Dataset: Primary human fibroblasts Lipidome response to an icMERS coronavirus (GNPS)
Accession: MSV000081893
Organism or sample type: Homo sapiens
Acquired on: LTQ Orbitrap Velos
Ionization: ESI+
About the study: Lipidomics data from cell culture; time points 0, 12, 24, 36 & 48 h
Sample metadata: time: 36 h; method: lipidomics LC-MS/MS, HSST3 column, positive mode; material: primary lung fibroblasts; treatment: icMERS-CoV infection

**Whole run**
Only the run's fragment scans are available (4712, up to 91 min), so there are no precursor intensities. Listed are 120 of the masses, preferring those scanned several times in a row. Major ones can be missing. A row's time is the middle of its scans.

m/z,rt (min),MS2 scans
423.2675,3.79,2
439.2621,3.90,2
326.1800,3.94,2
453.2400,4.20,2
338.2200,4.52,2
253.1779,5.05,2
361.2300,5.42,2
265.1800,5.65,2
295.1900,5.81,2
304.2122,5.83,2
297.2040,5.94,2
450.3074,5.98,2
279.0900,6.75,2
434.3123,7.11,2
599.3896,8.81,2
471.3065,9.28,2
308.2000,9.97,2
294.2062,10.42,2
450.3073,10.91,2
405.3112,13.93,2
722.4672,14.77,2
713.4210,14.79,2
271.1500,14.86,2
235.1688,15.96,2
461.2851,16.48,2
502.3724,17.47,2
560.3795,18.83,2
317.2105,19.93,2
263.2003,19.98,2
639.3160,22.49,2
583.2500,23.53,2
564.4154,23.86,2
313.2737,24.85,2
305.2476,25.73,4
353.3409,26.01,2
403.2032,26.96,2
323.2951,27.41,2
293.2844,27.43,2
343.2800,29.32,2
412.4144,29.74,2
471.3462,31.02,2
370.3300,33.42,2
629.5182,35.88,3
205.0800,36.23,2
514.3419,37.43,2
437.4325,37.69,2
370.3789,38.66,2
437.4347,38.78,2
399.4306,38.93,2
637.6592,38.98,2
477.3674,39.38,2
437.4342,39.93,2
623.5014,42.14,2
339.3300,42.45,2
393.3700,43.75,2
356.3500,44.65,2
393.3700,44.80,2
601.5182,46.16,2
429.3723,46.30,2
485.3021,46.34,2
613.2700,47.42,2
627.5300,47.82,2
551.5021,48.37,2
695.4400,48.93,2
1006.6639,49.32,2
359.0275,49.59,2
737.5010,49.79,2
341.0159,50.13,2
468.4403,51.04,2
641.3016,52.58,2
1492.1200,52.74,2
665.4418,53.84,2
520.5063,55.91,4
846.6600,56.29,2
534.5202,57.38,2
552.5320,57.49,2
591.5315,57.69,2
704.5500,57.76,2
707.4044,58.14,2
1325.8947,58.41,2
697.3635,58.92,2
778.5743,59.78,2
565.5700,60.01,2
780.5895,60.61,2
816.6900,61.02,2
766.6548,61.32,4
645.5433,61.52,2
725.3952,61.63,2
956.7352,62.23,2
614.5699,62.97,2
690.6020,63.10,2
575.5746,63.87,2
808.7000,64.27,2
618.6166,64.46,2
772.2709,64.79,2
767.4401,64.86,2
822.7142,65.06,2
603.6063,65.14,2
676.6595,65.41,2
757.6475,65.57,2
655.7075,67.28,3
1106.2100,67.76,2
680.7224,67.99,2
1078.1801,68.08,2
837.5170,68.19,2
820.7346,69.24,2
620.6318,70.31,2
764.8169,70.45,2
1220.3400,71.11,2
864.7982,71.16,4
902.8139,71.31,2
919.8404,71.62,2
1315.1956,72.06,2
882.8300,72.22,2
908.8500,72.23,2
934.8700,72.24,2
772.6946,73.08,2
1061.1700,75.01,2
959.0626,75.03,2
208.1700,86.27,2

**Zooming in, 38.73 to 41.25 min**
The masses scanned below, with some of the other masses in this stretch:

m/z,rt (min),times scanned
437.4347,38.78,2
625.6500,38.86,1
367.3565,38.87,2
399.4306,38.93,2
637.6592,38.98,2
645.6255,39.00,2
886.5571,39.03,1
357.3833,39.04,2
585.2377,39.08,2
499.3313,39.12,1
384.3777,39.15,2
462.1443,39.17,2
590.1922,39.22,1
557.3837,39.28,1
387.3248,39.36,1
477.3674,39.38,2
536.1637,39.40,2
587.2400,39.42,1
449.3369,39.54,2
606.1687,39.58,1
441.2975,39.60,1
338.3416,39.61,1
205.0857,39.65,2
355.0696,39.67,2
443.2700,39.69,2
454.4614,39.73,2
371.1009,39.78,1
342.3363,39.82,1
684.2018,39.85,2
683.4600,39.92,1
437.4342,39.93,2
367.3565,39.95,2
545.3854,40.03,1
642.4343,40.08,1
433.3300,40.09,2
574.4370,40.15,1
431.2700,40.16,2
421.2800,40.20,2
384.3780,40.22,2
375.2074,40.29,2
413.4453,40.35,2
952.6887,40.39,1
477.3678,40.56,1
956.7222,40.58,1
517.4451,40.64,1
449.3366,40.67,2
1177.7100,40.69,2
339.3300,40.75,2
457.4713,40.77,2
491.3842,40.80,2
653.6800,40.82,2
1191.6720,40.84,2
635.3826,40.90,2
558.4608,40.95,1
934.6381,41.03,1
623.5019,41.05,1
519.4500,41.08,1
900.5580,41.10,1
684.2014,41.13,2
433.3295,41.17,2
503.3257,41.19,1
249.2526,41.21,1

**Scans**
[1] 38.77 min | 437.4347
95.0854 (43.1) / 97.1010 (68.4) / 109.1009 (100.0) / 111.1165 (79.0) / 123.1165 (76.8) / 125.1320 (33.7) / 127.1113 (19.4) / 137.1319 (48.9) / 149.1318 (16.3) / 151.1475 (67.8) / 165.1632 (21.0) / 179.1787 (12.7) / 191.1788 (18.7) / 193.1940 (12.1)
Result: Ion C29H57O2+, likely [M+H]+ of C29H56O2; structure open. Estimated probability 0.86.
Annotated peaks:
  m/z 95.0854 C7H11+
  m/z 97.1010 C7H13+
  m/z 109.1009 C8H13+
  m/z 111.1165 C8H15+
  m/z 123.1165 C9H15+
  m/z 125.1320 C9H17+
  m/z 127.1113 C8H15O+
  m/z 137.1319 C10H17+
  m/z 149.1318 C11H17+
  m/z 151.1475 C11H19+
  m/z 165.1632 C12H21+
  m/z 179.1787 C13H23+
  m/z 191.1788 C14H23+
  m/z 193.1940 C14H25+

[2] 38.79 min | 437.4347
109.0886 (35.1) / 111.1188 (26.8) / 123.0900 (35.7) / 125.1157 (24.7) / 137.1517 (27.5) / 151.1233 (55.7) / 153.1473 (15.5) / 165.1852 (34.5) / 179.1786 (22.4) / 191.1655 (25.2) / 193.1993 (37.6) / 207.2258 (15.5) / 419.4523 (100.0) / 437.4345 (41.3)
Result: Ion formula C29H57O2+; adduct and structure open. A better scan would help confirm this. Much of the strong signal is not assigned to this ion.

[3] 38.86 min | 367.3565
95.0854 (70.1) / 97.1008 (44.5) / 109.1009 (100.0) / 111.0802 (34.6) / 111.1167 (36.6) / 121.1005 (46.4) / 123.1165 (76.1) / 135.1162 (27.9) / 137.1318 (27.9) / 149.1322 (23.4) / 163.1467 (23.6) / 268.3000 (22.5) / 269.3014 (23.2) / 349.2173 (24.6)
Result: Likely the lipid FA 24:1 (C24H46O2, [M+H]+). A better scan would help confirm this. Estimated probability 0.81.
Annotated peaks:
  m/z 95.0854 C7H11+
  m/z 97.1008 C7H13+
  m/z 109.1009 C8H13+
  m/z 111.0802 C7H11O+
  m/z 111.1167 C8H15+
  m/z 121.1005 C9H13+
  m/z 123.1165 C9H15+
  m/z 135.1162 C10H15+
  m/z 137.1318 C10H17+
  m/z 149.1322 C11H17+
  m/z 163.1467 C12H19+

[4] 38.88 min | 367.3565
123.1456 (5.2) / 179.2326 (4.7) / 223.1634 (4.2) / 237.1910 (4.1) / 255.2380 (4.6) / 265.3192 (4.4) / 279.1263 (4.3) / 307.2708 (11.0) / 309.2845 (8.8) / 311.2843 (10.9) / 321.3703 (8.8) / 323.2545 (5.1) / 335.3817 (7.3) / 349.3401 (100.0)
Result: Ion formula C24H47O2+; adduct and structure open. A better scan would help confirm this. Much of the strong signal is not assigned to this ion.

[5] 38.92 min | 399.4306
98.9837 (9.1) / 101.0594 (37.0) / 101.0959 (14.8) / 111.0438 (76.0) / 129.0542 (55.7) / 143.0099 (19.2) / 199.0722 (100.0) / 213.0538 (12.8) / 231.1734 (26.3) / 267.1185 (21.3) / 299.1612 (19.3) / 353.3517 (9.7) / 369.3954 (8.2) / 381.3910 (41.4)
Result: No confident match or formula.

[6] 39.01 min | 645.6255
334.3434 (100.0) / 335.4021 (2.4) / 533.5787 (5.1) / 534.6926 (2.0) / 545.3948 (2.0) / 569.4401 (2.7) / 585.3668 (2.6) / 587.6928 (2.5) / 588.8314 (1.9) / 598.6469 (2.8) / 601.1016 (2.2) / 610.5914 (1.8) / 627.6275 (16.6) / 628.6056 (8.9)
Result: Candidate ion formulas, none certain: C42H81N2O2+ 0.13.

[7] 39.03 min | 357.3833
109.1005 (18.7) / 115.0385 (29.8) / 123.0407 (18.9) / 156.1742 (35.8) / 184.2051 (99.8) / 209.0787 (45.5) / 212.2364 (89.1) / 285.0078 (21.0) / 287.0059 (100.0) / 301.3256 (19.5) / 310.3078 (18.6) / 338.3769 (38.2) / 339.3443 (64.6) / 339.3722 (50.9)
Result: Precursor loses H2O to 339.3722. Small ions: 156.1742 C10H22N+, 115.0385 C5H7O3+.

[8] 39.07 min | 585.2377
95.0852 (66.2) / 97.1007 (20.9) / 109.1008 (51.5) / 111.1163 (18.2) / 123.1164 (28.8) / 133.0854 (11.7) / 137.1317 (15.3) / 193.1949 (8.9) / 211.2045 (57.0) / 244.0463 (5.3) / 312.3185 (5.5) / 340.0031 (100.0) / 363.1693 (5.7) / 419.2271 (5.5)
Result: Small ions: 123.1164 C9H15+, 111.1163 C8H15+, 109.1008 C8H13+, 97.1007 C7H13+, 95.0852 C7H11+.

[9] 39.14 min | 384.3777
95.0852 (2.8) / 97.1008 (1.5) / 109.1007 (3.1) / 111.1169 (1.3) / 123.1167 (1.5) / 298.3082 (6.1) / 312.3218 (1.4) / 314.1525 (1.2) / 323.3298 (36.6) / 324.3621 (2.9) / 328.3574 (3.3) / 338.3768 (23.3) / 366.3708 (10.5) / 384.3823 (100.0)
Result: Small ions: 109.1007 C8H13+, 95.0852 C7H11+.

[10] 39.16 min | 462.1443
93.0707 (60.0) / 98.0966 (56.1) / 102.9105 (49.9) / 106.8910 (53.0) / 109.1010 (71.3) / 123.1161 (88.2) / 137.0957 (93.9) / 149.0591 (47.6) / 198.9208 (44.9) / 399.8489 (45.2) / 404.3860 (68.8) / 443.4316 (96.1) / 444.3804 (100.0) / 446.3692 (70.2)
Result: Best ion formula, uncertain: C22H30ClNNaO4S+. A better scan would help confirm this.

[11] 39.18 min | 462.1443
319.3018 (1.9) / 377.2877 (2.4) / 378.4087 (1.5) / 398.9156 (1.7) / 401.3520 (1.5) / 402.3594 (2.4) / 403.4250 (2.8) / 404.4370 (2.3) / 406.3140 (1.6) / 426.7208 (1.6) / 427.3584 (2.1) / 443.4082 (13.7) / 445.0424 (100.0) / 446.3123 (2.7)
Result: Best ion formula, uncertain: C22H30ClNNaO4S+. A better scan would help confirm this. Much of the strong signal is not assigned to this ion.

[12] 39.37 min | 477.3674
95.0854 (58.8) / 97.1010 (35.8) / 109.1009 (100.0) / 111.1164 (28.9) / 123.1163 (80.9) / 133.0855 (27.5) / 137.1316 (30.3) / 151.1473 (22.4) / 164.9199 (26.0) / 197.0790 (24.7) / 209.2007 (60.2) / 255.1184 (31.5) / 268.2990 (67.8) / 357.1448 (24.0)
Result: Small ions: 111.1164 C8H15+, 109.1009 C8H13+, 97.1010 C7H13+, 95.0854 C7H11+. Candidate ion formulas, none certain: C28H49N2O4+ 0.36.

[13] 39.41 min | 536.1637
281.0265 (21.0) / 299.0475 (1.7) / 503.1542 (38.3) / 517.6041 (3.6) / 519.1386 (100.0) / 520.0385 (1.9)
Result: Reads as siloxane background ion. A better scan would help confirm this. Estimated probability 0.93.

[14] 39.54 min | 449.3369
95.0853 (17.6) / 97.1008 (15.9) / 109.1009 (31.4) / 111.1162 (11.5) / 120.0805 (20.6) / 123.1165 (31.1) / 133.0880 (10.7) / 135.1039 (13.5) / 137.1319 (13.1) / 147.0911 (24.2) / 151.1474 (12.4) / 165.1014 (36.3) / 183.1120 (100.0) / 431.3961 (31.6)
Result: Small ions: 123.1165 C9H15+, 120.0805 C8H10N+, 111.1162 C8H15+, 109.1009 C8H13+, 97.1008 C7H13+, 95.0853 C7H11+.

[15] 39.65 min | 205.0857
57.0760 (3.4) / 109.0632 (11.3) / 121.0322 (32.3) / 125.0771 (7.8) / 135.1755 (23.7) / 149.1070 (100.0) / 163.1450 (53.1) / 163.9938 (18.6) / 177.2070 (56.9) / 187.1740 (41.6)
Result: Ion formula C12H13O3+; adduct and structure open. A better scan would help confirm this. Much of the strong signal is not assigned to this ion.

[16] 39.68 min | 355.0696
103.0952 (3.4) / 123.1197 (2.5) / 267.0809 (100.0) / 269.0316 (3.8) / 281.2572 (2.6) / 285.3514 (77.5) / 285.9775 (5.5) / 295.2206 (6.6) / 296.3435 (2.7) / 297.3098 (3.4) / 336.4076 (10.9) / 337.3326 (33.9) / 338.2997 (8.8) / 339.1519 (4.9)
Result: Reads as siloxane background ion. A better scan would help confirm this. Estimated probability 0.93.

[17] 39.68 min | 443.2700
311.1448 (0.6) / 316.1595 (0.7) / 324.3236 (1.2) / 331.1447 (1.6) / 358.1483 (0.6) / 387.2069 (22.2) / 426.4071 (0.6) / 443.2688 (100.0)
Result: Best ion formula, uncertain: C27H40O3P+. Estimated probability 0.67.
Annotated peaks:
  m/z 331.1447 C19H24O3P+
  m/z 387.2069 C23H32O3P+ loss of C4H8
  m/z 443.2688 C27H40O3P+ (precursor)

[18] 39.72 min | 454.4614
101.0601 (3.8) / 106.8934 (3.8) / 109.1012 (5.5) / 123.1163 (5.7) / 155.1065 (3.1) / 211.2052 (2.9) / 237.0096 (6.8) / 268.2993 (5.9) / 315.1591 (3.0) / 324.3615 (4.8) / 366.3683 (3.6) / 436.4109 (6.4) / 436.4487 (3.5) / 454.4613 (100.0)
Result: Best ion formula, uncertain: C29H60NO2+. A better scan would help confirm this. Estimated probability 0.83.
Annotated peaks:
  m/z 101.0601 C5H9O2+
  m/z 109.1012 C8H13+
  m/z 123.1163 C9H15+
  m/z 155.1065 C9H15O2+
  m/z 211.2052 C14H27O+
  m/z 268.2993 C18H38N+
  m/z 324.3615 C22H46N+
  m/z 436.4487 C29H58NO+ loss of H2O
  m/z 454.4613 C29H60NO2+ (precursor)

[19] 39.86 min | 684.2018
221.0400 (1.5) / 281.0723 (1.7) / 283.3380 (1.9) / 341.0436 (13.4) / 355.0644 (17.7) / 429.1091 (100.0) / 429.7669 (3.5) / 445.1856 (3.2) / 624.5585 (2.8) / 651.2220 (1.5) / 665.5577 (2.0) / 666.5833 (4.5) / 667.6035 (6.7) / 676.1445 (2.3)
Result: Reads as siloxane background ion. A better scan would help confirm this. Estimated probability 0.93.

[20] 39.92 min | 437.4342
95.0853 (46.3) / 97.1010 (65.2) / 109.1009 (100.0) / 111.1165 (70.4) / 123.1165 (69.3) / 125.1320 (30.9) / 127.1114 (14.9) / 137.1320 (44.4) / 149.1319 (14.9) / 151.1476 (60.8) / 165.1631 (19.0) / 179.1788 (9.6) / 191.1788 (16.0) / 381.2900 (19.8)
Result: Ion C29H57O2+, likely [M+H]+ of C29H56O2; structure open. Estimated probability 0.86.
Annotated peaks:
  m/z 95.0853 C7H11+
  m/z 97.1010 C7H13+
  m/z 109.1009 C8H13+
  m/z 111.1165 C8H15+
  m/z 123.1165 C9H15+
  m/z 125.1320 C9H17+
  m/z 127.1114 C8H15O+
  m/z 137.1320 C10H17+
  m/z 149.1319 C11H17+
  m/z 151.1476 C11H19+
  m/z 165.1631 C12H21+
  m/z 179.1788 C13H23+
  m/z 191.1788 C14H23+

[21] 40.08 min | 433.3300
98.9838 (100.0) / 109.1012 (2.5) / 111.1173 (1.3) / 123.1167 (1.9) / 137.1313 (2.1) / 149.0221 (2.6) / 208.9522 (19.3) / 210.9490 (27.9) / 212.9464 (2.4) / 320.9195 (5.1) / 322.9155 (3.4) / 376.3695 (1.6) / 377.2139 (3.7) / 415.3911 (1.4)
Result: Best ion formula, uncertain: C27H45O4+. A better scan would help confirm this. Much of the strong signal is not assigned to this ion.

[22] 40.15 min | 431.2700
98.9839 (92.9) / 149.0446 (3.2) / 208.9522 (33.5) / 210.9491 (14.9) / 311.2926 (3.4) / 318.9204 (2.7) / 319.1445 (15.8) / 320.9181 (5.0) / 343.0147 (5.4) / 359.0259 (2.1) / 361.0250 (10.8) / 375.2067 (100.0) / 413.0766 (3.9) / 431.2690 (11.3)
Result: Best ion formula, uncertain: C28H35N2O2+. A better scan would help confirm this.

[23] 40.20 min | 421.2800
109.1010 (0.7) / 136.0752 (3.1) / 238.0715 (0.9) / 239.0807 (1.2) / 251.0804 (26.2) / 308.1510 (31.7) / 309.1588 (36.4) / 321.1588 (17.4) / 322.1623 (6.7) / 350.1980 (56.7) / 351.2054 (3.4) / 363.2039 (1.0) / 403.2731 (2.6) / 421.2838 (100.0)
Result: Ion C27H37N2O2+, likely [M+H]+ of C27H36N2O2; structure open. Estimated probability 0.81. Likely class: Anthracenes.
Candidates for C27H36N2O2 [M+H]+, with the chance of each:
  CCCCCCCCNc1ccc(NCCCCC)c2c1C(=O)c1ccccc1C2=O (in silico), p=16%
  CCCCC(CC)CNc1ccc(NCCC(C)C)c2c1C(=O)c1ccccc1C2=O, p=12%
  none of these, p=72%
Annotated peaks:
  m/z 136.0752 C8H10NO+
  m/z 251.0804 C15H11N2O2+
  m/z 309.1588 C19H21N2O2+
  m/z 321.1588 C20H21N2O2+
  m/z 351.2054 C22H27N2O2+ loss of C5H10
  m/z 403.2731 C27H35N2O+ loss of H2O
  m/z 421.2838 C27H37N2O2+ (precursor)

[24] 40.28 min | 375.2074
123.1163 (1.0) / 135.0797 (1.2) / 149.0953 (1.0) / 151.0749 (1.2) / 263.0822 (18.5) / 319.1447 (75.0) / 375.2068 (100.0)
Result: Precursor loses C4H8 to 319.1447. Candidate ion formulas, none certain: C24H27N2O2+ 0.16.

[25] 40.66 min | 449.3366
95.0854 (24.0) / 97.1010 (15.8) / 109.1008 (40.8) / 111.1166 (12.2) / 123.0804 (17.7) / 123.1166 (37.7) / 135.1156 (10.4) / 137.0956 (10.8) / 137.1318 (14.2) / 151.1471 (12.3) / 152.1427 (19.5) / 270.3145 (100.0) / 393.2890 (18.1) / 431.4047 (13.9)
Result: Small ions: 123.1166 C9H15+, 111.1166 C8H15+, 109.1008 C8H13+, 97.1010 C7H13+, 95.0854 C7H11+. Candidate ion formulas, none certain: C26H45N2O4+ 0.34.

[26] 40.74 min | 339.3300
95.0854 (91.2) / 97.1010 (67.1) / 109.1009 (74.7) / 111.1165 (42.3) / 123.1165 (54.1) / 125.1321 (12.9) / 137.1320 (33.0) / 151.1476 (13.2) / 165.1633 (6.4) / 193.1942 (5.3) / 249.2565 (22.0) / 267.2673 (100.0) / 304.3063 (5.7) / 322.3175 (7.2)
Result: Small ions: 137.1320 C10H17+, 125.1321 C9H17+, 123.1165 C9H15+, 111.1165 C8H15+, 109.1009 C8H13+, 97.1010 C7H13+, 95.0854 C7H11+.

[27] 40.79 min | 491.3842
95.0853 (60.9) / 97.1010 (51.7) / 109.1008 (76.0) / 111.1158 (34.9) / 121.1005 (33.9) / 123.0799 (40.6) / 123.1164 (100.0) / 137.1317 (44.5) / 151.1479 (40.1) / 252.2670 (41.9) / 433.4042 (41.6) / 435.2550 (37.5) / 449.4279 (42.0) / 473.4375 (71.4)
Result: Small ions: 151.1479 C11H19+, 123.1164 C9H15+, 111.1158 C8H15+, 109.1008 C8H13+, 97.1010 C7H13+, 95.0853 C7H11+.

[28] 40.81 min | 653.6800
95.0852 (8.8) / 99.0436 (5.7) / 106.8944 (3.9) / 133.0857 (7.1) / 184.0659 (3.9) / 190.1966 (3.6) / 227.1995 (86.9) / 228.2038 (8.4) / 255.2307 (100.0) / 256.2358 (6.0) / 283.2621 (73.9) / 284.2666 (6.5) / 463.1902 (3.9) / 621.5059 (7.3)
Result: Candidate ion formulas, none certain: C43H89O3+ 0.51. If right, neutral C43H88O3, [M+H]+. Under C43H89O3+: fragment formulas: 283.2621 C18H35O2+, 255.2307 C16H31O2+, 227.1995 C14H27O2+, 95.0852 C7H11+.

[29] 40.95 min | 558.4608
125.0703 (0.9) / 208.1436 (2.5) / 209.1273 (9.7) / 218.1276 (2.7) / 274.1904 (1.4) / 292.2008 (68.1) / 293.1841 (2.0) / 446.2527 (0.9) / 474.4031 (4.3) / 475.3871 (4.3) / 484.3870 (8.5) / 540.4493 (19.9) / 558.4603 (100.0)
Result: Ion C34H60N3O3+, likely [M+H]+ of C34H59N3O3; structure open. Estimated probability 0.95.
Annotated peaks:
  m/z 209.1273 C11H17N2O2+
  m/z 218.1276 C12H16N3O+
  m/z 292.2008 C16H26N3O2+
  m/z 474.4031 C29H52N3O2+ loss of C5H8O
  m/z 475.3871 C29H51N2O3+ loss of C5H9N
  m/z 484.3870 C30H50N3O2+ loss of C4H10O
  m/z 540.4493 C34H58N3O2+ loss of H2O
  m/z 558.4603 C34H60N3O3+ (precursor)

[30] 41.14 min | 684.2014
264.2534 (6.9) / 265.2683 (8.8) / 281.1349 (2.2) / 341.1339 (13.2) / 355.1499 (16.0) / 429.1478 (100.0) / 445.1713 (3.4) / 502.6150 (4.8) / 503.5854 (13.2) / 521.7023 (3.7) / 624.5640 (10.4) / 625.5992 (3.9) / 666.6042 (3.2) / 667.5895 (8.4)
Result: Reads as siloxane background ion. A better scan would help confirm this. Estimated probability 0.93.

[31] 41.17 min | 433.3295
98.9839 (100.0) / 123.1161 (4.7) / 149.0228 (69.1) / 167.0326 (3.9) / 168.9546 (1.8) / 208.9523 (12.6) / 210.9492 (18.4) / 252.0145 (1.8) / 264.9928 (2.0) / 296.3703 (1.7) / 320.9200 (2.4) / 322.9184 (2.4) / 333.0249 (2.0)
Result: Best ion formula, uncertain: C27H45O4+. Much of the strong signal is not assigned to this ion.

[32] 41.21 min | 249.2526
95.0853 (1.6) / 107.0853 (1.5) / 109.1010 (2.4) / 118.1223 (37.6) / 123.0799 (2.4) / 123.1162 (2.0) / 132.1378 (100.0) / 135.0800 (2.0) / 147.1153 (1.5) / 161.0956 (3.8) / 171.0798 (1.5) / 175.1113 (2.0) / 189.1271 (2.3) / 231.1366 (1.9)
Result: Small ions: 132.1378 C7H18NO+, 118.1223 C6H16NO+.

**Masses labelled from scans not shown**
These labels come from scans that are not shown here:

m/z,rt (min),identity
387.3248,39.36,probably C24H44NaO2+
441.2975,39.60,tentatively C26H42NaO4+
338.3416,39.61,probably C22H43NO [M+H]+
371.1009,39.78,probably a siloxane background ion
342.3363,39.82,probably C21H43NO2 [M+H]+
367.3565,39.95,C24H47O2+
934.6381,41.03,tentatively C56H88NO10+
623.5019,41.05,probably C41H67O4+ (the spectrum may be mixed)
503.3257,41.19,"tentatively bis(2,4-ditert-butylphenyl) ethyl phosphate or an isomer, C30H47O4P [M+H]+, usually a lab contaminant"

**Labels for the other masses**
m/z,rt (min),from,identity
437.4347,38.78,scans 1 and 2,probably C29H56O2 [M+H]+
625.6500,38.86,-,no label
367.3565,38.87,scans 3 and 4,"likely FA 24:1, C24H46O2 [M+H]+"
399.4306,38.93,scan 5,no label
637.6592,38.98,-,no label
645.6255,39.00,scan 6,no label
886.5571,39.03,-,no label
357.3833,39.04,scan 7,no label
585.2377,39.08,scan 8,no label
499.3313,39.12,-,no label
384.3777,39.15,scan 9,no label
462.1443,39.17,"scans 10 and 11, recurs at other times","tentatively C22H30ClNNaO4S+ (perhaps background, or a peak's tail)"
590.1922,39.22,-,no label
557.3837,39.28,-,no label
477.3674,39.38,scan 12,no label
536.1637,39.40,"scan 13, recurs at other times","probably a siloxane background ion (perhaps background, or a peak's tail)"
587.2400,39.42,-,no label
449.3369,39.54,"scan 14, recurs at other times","no label (perhaps background, or a peak's tail)"
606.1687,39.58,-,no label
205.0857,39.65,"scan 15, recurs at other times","probably C12H13O3+ (the spectrum may be mixed) (perhaps background, or a peak's tail)"
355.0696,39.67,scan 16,probably a siloxane background ion
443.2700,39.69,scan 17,tentatively C27H40O3P+
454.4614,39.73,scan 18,tentatively C29H60NO2+
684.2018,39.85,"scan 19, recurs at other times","probably a siloxane background ion (perhaps background, or a peak's tail)"
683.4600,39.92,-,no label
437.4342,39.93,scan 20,probably C29H56O2 [M+H]+
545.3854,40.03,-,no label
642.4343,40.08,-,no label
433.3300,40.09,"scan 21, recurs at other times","tentatively C27H45O4+ (the spectrum may be mixed) (perhaps background, or a peak's tail)"
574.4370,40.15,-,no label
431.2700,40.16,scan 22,tentatively C28H35N2O2+
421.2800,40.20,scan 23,probably C27H36N2O2 [M+H]+
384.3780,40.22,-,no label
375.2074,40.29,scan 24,no label
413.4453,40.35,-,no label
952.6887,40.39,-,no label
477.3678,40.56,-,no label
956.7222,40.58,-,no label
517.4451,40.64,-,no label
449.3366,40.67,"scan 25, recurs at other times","no label (perhaps background, or a peak's tail)"
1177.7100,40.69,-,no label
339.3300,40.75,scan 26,no label
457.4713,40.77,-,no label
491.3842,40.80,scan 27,no label
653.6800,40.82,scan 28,no label
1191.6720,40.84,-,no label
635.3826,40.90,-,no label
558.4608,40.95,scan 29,probably C34H59N3O3 [M+H]+
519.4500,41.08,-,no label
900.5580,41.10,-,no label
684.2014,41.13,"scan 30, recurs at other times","probably a siloxane background ion (perhaps background, or a peak's tail)"
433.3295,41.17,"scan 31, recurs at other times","tentatively C27H45O4+ (the spectrum may be mixed) (perhaps background, or a peak's tail)"
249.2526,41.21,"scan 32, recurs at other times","no label (perhaps background, or a peak's tail)"